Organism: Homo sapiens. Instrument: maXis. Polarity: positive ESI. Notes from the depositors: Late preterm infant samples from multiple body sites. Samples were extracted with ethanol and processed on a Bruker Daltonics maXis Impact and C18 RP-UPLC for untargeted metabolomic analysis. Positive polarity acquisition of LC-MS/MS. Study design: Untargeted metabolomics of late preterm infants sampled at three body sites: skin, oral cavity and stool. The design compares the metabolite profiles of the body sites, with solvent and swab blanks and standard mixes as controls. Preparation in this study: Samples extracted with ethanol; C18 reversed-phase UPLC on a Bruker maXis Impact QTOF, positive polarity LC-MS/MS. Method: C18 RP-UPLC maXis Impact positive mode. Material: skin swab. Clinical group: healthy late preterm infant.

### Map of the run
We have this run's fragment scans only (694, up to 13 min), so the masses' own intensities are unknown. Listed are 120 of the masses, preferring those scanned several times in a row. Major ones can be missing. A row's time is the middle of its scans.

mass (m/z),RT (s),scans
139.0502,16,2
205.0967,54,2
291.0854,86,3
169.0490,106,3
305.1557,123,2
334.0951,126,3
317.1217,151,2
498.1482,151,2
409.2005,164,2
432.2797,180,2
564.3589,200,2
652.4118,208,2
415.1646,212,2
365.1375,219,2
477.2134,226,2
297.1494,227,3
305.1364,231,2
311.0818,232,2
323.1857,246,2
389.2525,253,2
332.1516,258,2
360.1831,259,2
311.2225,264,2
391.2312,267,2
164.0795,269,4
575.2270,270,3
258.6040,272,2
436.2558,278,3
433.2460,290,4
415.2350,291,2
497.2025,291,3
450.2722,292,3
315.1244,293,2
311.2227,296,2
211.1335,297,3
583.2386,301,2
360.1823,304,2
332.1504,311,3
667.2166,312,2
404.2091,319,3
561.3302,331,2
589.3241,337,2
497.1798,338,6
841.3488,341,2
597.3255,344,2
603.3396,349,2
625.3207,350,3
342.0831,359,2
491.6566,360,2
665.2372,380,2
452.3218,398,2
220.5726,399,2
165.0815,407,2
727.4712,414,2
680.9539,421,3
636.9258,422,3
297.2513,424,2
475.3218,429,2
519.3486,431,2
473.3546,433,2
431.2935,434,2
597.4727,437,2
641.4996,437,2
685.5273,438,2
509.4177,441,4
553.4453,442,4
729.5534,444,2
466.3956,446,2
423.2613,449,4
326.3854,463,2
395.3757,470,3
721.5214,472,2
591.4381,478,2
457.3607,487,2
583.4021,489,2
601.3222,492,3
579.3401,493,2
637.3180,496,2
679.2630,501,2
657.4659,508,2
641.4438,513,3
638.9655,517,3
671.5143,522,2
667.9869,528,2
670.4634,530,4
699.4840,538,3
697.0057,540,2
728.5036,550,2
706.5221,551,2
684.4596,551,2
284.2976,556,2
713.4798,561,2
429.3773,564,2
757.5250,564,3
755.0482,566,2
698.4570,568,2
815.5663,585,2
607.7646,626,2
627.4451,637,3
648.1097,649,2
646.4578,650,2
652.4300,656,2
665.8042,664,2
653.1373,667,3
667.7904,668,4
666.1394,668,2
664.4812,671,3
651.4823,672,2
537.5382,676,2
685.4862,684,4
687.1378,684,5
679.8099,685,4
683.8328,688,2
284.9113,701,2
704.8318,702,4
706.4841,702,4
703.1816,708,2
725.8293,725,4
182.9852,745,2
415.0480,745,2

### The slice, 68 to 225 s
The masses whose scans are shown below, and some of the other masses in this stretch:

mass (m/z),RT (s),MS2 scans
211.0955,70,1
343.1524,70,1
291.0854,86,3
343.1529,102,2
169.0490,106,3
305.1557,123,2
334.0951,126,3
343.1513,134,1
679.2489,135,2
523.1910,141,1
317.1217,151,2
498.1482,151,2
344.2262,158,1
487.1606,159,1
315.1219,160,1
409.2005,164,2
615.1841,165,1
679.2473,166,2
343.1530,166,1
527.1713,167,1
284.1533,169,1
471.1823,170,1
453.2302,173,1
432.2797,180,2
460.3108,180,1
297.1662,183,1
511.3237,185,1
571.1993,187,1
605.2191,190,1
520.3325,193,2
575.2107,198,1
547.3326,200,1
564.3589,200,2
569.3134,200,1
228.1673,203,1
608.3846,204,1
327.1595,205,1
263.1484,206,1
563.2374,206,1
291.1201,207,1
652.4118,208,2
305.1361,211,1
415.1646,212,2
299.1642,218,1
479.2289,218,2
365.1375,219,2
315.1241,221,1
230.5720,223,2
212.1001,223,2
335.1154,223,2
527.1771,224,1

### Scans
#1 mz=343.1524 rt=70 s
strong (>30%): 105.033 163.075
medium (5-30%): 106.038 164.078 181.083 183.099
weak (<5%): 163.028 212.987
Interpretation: [M+H]+ of C20H22O5; best candidate, uncertain: Di(propylene glycol) dibenzoate, CC(COCC(C)OC(=O)c1ccccc1)OC(=O)c1ccccc1. Confidence 0.60.
Fragment ions:
  m/z 163.075 C10H11O2+
  m/z 105.033 C7H5O+
Chance of each structure for C20H22O5 [M+H]+:
  Di(propylene glycol) dibenzoate, CC(COCC(C)OC(=O)c1ccccc1)OC(=O)c1ccccc1, p=60%
  2-(2-benzoyloxypropoxy)propyl benzoate, CC(COC(=O)c1ccccc1)OCC(C)OC(=O)c1ccccc1, p=11%
  3-(3-benzoyloxypropoxy)propyl benzoate, O=C(OCCCOCCCOC(=O)c1ccccc1)c1ccccc1, p=10%
  2-(1-benzoyloxypropan-2-yloxy)propyl benzoate, CC(COC(=O)c1ccccc1)OC(C)COC(=O)c1ccccc1, p=9%
  other, p=10%

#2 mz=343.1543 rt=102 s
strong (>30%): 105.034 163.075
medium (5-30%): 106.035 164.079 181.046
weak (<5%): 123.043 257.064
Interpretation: [M+H]+ of C20H22O5; best candidate, uncertain: Di(propylene glycol) dibenzoate, CC(COCC(C)OC(=O)c1ccccc1)OC(=O)c1ccccc1. Confidence 0.60.
Fragment ions:
  m/z 163.075 C10H11O2+
  m/z 105.034 C7H5O+
Chance of each structure for C20H22O5 [M+H]+:
  Di(propylene glycol) dibenzoate, CC(COCC(C)OC(=O)c1ccccc1)OC(=O)c1ccccc1, p=60%
  2-(2-benzoyloxypropoxy)propyl benzoate, CC(COC(=O)c1ccccc1)OCC(C)OC(=O)c1ccccc1, p=11%
  3-(3-benzoyloxypropoxy)propyl benzoate, O=C(OCCCOCCCOC(=O)c1ccccc1)c1ccccc1, p=10%
  2-(1-benzoyloxypropan-2-yloxy)propyl benzoate, CC(COC(=O)c1ccccc1)OC(C)COC(=O)c1ccccc1, p=9%
  other, p=10%

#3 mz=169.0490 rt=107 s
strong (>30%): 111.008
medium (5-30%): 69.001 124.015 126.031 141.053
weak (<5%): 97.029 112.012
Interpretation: [M+H]+ of C8H8O4; best candidate, uncertain: 2,6-Dimethoxyquinone, COC1=CC(=O)C=C(OC)C1=O. Confidence 0.60. Class: Organooxygen compounds.
Fragment ions:
  m/z 141.053 C7H9O3+
  m/z 111.008 C5H3O3+
Chance of each structure for C8H8O4 [M+H]+:
  2,6-Dimethoxyquinone, COC1=CC(=O)C=C(OC)C1=O, p=60%
  2,5-Dimethoxy-1,4-benzoquinone, COC1=CC(=O)C(OC)=CC1=O, p=14%
  4,5-dimethoxycyclohexa-3,5-diene-1,2-dione, COC1=CC(=O)C(=O)C=C1OC, p=5%
  3,5-dimethoxycyclohexa-3,5-diene-1,2-dione, COC1=CC(=O)C(=O)C(OC)=C1, p=4%
  other, p=17%

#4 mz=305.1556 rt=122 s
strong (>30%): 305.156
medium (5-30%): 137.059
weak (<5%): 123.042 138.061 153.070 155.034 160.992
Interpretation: Likely Hexaethylene glycol, OCCOCCOCCOCCOCCOCCO (C12H26O7, [M+Na]+). This ion alone may not settle the call. Confidence 0.72.

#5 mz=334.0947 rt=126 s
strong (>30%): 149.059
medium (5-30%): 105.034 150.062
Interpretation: No formula scored well. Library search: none.

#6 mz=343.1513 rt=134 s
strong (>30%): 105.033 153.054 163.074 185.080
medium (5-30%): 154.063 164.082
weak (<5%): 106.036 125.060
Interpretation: Ion C20H23O5+, likely [M+H]+ of C20H22O5; structure open. Confidence 0.83.
Fragment ions:
  m/z 185.080 C9H13O4+
  m/z 163.074 C10H11O2+
  m/z 153.054 C8H9O3+
  m/z 125.060 C7H9O2+
  m/z 105.033 C7H5O+

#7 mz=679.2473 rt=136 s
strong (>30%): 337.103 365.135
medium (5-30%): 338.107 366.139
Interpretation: Formula candidates: C29H43O18+, score 0.29. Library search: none.

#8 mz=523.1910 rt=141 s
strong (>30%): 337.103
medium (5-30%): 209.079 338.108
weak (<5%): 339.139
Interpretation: Formula candidates: C36H27O4+, score 0.13. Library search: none.

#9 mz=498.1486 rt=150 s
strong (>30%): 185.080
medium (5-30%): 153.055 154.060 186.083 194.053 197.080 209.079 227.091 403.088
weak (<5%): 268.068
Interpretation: Best ion formula, uncertain: C19H29N3NaO9S+. This ion alone may not settle the call. Confidence 0.59.
Fragment ions:
  m/z 194.053 C6H9N3NaO3+
  m/z 153.055 C8H9O3+

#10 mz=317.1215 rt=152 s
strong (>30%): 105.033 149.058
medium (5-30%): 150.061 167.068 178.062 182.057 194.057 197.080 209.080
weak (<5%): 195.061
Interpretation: [M+H]+ of C18H18O5; best candidate, uncertain: Diethylene glycol dibenzoate, O=C(OCCOCCOC(=O)c1ccccc1)c1ccccc1. What was isolated is the M+2 isotope of that ion. Confidence 0.51.

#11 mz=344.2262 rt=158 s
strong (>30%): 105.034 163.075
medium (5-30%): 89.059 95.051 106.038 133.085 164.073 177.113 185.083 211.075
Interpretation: Likely heptaethylene glycol, OCCOCCOCCOCCOCCOCCOCCO (C14H30O8, [M+NH4]+). Confidence 0.77. Class: Organooxygen compounds. This scan alone may not settle the call.
Fragment ions:
  m/z 177.113 C8H17O4+ (piece *CCOCCOCCOCCO)
  m/z 164.073 C9H10NO2+
  m/z 163.075 C10H11O2+
  m/z 133.085 C6H13O3+ (piece *CCOCCOCCO)
  m/z 105.034 C7H5O+
  m/z 95.051 C6H7O+
  m/z 89.059 C4H9O2+ (piece *CCOCCO)
Chance of each structure for C14H30O8 [M+NH4]+:
  heptaethylene glycol, OCCOCCOCCOCCOCCOCCOCCO, p=77%
  other, p=23%

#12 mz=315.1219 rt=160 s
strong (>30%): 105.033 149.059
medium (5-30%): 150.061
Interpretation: Likely Diethylene glycol dibenzoate, O=C(OCCOCCOC(=O)c1ccccc1)c1ccccc1 (C18H18O5, [M+H]+). This scan alone may not settle the call. Confidence 0.80.
Fragment ions:
  m/z 149.059 C9H9O2+ (piece *CCOC(=O)c1ccccc1)
  m/z 105.033 C7H5O+ benzoyl
Chance of each structure for C18H18O5 [M+H]+:
  Diethylene glycol dibenzoate, O=C(OCCOCCOC(=O)c1ccccc1)c1ccccc1, p=80%
  other, p=20%

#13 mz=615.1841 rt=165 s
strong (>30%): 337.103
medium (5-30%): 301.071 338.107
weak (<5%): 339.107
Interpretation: Formula candidates: C34H31O11+, score 0.15. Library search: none.

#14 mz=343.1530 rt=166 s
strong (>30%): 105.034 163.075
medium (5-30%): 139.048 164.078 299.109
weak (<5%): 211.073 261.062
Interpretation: [M+H]+ of C20H22O5; best candidate, uncertain: Di(propylene glycol) dibenzoate, CC(COCC(C)OC(=O)c1ccccc1)OC(=O)c1ccccc1. Confidence 0.60.
Fragment ions:
  m/z 163.075 C10H11O2+
  m/z 105.034 C7H5O+
Chance of each structure for C20H22O5 [M+H]+:
  Di(propylene glycol) dibenzoate, CC(COCC(C)OC(=O)c1ccccc1)OC(=O)c1ccccc1, p=60%
  2-(2-benzoyloxypropoxy)propyl benzoate, CC(COC(=O)c1ccccc1)OCC(C)OC(=O)c1ccccc1, p=11%
  3-(3-benzoyloxypropoxy)propyl benzoate, O=C(OCCCOCCCOC(=O)c1ccccc1)c1ccccc1, p=10%
  2-(1-benzoyloxypropan-2-yloxy)propyl benzoate, CC(COC(=O)c1ccccc1)OC(C)COC(=O)c1ccccc1, p=9%
  other, p=10%

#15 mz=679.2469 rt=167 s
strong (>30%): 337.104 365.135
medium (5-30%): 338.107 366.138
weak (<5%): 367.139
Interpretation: Formula candidates: C29H43O18+, score 0.37. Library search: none.

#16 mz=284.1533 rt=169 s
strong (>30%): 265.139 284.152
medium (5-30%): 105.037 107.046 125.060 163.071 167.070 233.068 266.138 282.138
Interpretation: Best ion formula, uncertain: C13H24NaO5+. What was isolated is the M+1 isotope of that ion. Confidence 0.62.

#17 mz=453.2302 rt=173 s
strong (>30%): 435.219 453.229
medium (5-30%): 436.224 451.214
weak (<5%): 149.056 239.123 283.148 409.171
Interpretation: Ion C19H34N4NaO7+, likely [M+Na]+ of C19H34N4O7; structure open. This ion alone may not settle the call. Confidence 0.84.
Fragment ions:
  m/z 453.229 precursor
  m/z 435.219 C19H32N4NaO6+

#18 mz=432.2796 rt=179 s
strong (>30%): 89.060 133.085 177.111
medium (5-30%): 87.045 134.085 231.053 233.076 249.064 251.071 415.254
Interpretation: Likely Nonaethylene glycol, OCCOCCOCCOCCOCCOCCOCCOCCOCCO (C18H38O10, [M+NH4]+). Confidence 0.85.
Fragment ions:
  m/z 415.254 C18H39O10+
  m/z 177.111 C8H17O4+ (piece *CCOCCOCCOCCO)
  m/z 133.085 C6H13O3+ (piece *CCOCCOCCO)
  m/z 89.060 C4H9O2+ (piece *CCOCCO)
  m/z 87.045 C4H7O2+
Chance of each structure for C18H38O10 [M+NH4]+:
  Nonaethylene glycol, OCCOCCOCCOCCOCCOCCOCCOCCOCCO, p=85%
  other, p=15%

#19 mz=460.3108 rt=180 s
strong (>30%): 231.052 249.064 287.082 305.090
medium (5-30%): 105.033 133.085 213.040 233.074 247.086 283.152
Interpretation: Best ion formula, uncertain: C20H46NO10+. This scan alone may not settle the call.

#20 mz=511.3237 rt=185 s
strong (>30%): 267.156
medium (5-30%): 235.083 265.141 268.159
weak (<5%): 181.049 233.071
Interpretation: The ion is C26H48NaO8+. This scan alone may not settle the call. Confidence 0.96.
Fragment ions:
  m/z 267.156 C13H24NaO4+
  m/z 235.083 C9H15O7+

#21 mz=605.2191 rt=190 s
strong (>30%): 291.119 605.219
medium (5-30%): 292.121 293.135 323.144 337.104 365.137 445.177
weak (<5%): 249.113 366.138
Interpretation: [M+Na]+ of C28H38O13; probably Lyoniresinol 9'-glucoside, COc1cc(C2c3c(cc(OC)c(O)c3OC)CC(CO)C2COC2OC(CO)C(O)C(O)C2O)cc(OC)c1O or a near isomer. Confidence 0.72.
Fragment ions:
  m/z 605.219 precursor
  m/z 365.137 C20H22NaO5+
  m/z 337.104 C18H18NaO5+

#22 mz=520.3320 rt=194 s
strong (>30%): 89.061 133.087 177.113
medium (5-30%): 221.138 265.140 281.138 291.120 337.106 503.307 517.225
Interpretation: [M+NH4]+ of C22H46O12; best candidate, uncertain: undecaethylene glycol, OCCOCCOCCOCCOCCOCCOCCOCCOCCOCCOCCO. Confidence 0.58.
Fragment ions:
  m/z 503.307 C22H47O12+
  m/z 281.138 C15H21O5+
  m/z 221.138 C10H21O5+
  m/z 177.113 C8H17O4+
  m/z 133.087 C6H13O3+
  m/z 89.061 C4H9O2+
Chance of each structure for C22H46O12 [M+NH4]+:
  undecaethylene glycol, OCCOCCOCCOCCOCCOCCOCCOCCOCCOCCOCCO, p=58%
  CCOC(O)COCCOCCOCCOCCOCCOCCOCCOCCOCCO, p=3%
  other, p=39%

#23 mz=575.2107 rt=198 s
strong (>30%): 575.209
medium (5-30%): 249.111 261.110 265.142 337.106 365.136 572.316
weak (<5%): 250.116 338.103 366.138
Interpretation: [M+Na]+ of C27H36O12; probably Lyoniside, COc1cc(C2c3c(cc(OC)c(O)c3OC)CC(CO)C2COC2OCC(O)C(O)C2O)cc(OC)c1O or a near isomer. This scan alone may not settle the call. Confidence 0.74.
Fragment ions:
  m/z 575.209 precursor
  m/z 365.136 C20H22NaO5+
  m/z 337.106 C18H18NaO5+
Chance of each structure for C27H36O12 [M+Na]+:
  Lyoniside, COc1cc(C2c3c(cc(OC)c(O)c3OC)CC(CO)C2COC2OCC(O)C(O)C2O)cc(OC)c1O, p=23%
  COc1cc(C2c3c(cc(OC)c(OC4OCC(O)C(O)C4O)c3OC)CC(CO)C2CO)cc(OC)c1O, p=4%
  other, p=73%

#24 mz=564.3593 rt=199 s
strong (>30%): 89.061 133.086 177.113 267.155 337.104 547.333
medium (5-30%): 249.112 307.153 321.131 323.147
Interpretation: Likely dodecaethylene glycol, OCCOCCOCCOCCOCCOCCOCCOCCOCCOCCOCCOCCO (C24H50O13, [M+NH4]+). Confidence 0.82. Class: Organooxygen compounds.
Fragment ions:
  m/z 547.333 C24H51O13+
  m/z 307.153 C17H23O5+
  m/z 249.112 C14H17O4+
  m/z 177.113 C8H17O4+ (piece *CCOCCOCCOCCO)
  m/z 133.086 C6H13O3+ (piece *CCOCCOCCO)
  m/z 89.061 C4H9O2+ (piece *CCOCCO)
Chance of each structure for C24H50O13 [M+NH4]+:
  dodecaethylene glycol, OCCOCCOCCOCCOCCOCCOCCOCCOCCOCCOCCOCCO, p=82%
  other, p=18%

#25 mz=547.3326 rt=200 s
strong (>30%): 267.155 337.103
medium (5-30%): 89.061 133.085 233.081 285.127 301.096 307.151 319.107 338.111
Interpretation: Comes out with scan 24, and the two masses fit one molecule, C24H50O13, as [M+NH4]+ there and [M+H]+ here. So this ion is probably C24H51O13+.

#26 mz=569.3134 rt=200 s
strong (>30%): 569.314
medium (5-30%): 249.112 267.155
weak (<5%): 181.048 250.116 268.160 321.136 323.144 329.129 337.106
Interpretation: Elutes with scan 24, and the two masses fit one molecule, C24H50O13, as [M+NH4]+ there and [M+Na]+ here. [M+Na]+ of C24H50O13; probably dodecaethylene glycol, OCCOCCOCCOCCOCCOCCOCCOCCOCCOCCOCCOCCO or a near isomer. This ion alone may not settle the call. Confidence 0.71.

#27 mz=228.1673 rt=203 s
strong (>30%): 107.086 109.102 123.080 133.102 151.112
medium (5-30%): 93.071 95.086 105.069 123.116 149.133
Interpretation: Ion C13H23O3+, likely [M+H]+ of C13H22O3; structure open. What was isolated is the M+1 isotope of that ion. Confidence 0.74.

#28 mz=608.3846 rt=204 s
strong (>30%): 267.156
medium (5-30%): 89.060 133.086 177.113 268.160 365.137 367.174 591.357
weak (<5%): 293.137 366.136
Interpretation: Best ion formula, uncertain: C26H58NO14+. Some main peaks are unassigned, so the spectrum may be mixed.

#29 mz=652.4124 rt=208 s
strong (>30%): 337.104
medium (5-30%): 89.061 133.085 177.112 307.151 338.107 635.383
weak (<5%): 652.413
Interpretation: Best ion formula, uncertain: C28H62NO15+.

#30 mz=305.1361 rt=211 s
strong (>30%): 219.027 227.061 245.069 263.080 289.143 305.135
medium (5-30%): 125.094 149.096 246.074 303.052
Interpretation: Best ion formula, uncertain: C15H22NaO5+. This scan alone may not settle the call.

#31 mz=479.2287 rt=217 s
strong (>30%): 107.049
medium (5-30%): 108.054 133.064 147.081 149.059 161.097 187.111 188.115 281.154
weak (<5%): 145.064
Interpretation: [M+H]+ of C25H34O9; a weak lead is OCC1OC(OC(CCc2ccc(O)cc2)CC(O)CCc2ccc(O)cc2)C(O)C(O)C1O or something close to it. Confidence 0.59.
Fragment ions:
  m/z 281.154 C19H21O2+
  m/z 187.111 C13H15O+
  m/z 161.097 C11H13O+
  m/z 149.059 C9H9O2+
  m/z 147.081 C10H11O+
  m/z 145.064 C10H9O+
  m/z 133.064 C9H9O+
  m/z 107.049 C7H7O+

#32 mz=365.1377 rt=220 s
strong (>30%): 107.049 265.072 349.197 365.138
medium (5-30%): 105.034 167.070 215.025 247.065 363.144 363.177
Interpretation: Best ion formula, uncertain: C20H22NaO5+. This scan alone may not settle the call.

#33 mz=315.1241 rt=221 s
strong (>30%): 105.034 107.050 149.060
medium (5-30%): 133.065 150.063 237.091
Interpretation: Likely Diethylene glycol dibenzoate, O=C(OCCOCCOC(=O)c1ccccc1)c1ccccc1 (C18H18O5, [M+H]+). Confidence 0.90. Class: Benzene and substituted derivatives.
Fragment ions:
  m/z 237.091 C16H13O2+
  m/z 149.060 C9H9O2+ (piece *CCOC(=O)c1ccccc1)
  m/z 133.065 C9H9O+
  m/z 107.050 C7H7O+ (piece *C(=O)c1ccccc1)
  m/z 105.034 C7H5O+ benzoyl
Chance of each structure for C18H18O5 [M+H]+:
  Diethylene glycol dibenzoate, O=C(OCCOCCOC(=O)c1ccccc1)c1ccccc1, p=90%
  other, p=10%

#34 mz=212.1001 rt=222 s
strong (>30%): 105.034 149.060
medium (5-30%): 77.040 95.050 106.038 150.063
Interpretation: Likely 2-(2-Hydroxyethoxy)ethyl benzoate, O=C(OCCOCCO)c1ccccc1 (C11H14O4, [M+H]+). What was isolated is the M+1 isotope of that ion. Confidence 0.71.

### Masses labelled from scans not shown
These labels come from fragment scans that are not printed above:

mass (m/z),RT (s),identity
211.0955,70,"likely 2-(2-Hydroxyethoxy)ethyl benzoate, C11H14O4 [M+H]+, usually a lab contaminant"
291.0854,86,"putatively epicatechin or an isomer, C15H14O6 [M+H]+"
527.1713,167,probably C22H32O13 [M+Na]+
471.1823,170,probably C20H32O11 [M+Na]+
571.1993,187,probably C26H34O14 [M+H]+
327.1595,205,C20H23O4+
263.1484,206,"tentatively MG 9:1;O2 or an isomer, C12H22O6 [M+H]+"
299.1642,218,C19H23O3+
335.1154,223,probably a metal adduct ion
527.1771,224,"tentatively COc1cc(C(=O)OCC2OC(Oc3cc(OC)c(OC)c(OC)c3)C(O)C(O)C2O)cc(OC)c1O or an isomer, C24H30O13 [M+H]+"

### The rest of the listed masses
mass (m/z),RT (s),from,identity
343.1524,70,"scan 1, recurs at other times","tentatively Di(propylene glycol) dibenzoate, C20H22O5 [M+H]+, usually a lab contaminant (perhaps background, or a peak's tail)"
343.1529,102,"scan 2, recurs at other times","tentatively Di(propylene glycol) dibenzoate, C20H22O5 [M+H]+, usually a lab contaminant (perhaps background, or a peak's tail)"
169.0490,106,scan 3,"tentatively 2,6-Dimethoxyquinone, C8H8O4 [M+H]+"
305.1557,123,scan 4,"likely Hexaethylene glycol, C12H26O7 [M+Na]+, usually a lab contaminant"
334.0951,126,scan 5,unknown
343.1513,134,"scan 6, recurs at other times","probably C20H22O5 [M+H]+ (perhaps background, or a peak's tail)"
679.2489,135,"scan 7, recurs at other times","unknown (perhaps background, or a peak's tail)"
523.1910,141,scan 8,unknown
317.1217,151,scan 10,perhaps an isotope peak of C18H19O5+
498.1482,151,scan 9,tentatively C19H29N3NaO9S+
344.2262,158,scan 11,"likely heptaethylene glycol, C14H30O8 [M+NH4]+, usually a lab contaminant"
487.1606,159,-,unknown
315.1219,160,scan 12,"likely Diethylene glycol dibenzoate, C18H18O5 [M+H]+, usually a lab contaminant"
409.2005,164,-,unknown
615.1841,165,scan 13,unknown
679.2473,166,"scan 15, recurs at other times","unknown (perhaps background, or a peak's tail)"
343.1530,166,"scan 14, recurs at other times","tentatively Di(propylene glycol) dibenzoate, C20H22O5 [M+H]+, usually a lab contaminant (perhaps background, or a peak's tail)"
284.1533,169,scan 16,perhaps an isotope peak of C13H24NaO5+
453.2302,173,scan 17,probably C19H34N4O7 [M+Na]+
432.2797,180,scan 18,"likely Nonaethylene glycol, C18H38O10 [M+NH4]+, usually a lab contaminant"
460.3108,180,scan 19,tentatively C20H46NO10+
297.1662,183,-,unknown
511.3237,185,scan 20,probably C26H48NaO8+
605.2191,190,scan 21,"likely Lyoniresinol 9'-glucoside or an isomer, C28H38O13 [M+Na]+"
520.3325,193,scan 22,"tentatively undecaethylene glycol, C22H46O12 [M+NH4]+, usually a lab contaminant"
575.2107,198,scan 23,"likely Lyoniside or an isomer, C27H36O12 [M+Na]+"
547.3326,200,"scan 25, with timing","probably [M+H]+ of the molecule that gives 564.3589 (likely dodecaethylene glycol), usually a lab contaminant"
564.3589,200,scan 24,"likely dodecaethylene glycol, C24H50O13 [M+NH4]+, usually a lab contaminant"
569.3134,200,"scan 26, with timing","probably [M+Na]+ of the molecule that gives 564.3589 (likely dodecaethylene glycol), usually a lab contaminant"
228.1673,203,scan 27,perhaps an isotope peak of C13H23O3+
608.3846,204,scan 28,tentatively C26H58NO14+ (the spectrum may be mixed)
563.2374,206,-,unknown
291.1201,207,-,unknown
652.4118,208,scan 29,tentatively C28H62NO15+
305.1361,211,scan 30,tentatively C15H22NaO5+
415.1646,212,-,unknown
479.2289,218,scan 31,"tentatively OCC1OC(OC(CCc2ccc(O)cc2)CC(O)CCc2ccc(O)cc2)C(O)C(O)C1O or an isomer, C25H34O9 [M+H]+"
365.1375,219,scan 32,tentatively C20H22NaO5+
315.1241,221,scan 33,"likely Diethylene glycol dibenzoate, C18H18O5 [M+H]+, usually a lab contaminant"
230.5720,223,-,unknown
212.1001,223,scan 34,perhaps an isotope peak of C11H15O4+

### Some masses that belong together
- At 200 s, 3 masses probably come from one molecule, likely dodecaethylene glycol (C24H50O13), usually a lab contaminant: 564.3589 [M+NH4]+, 547.3326 [M+H]+ and 569.3134 [M+Na]+.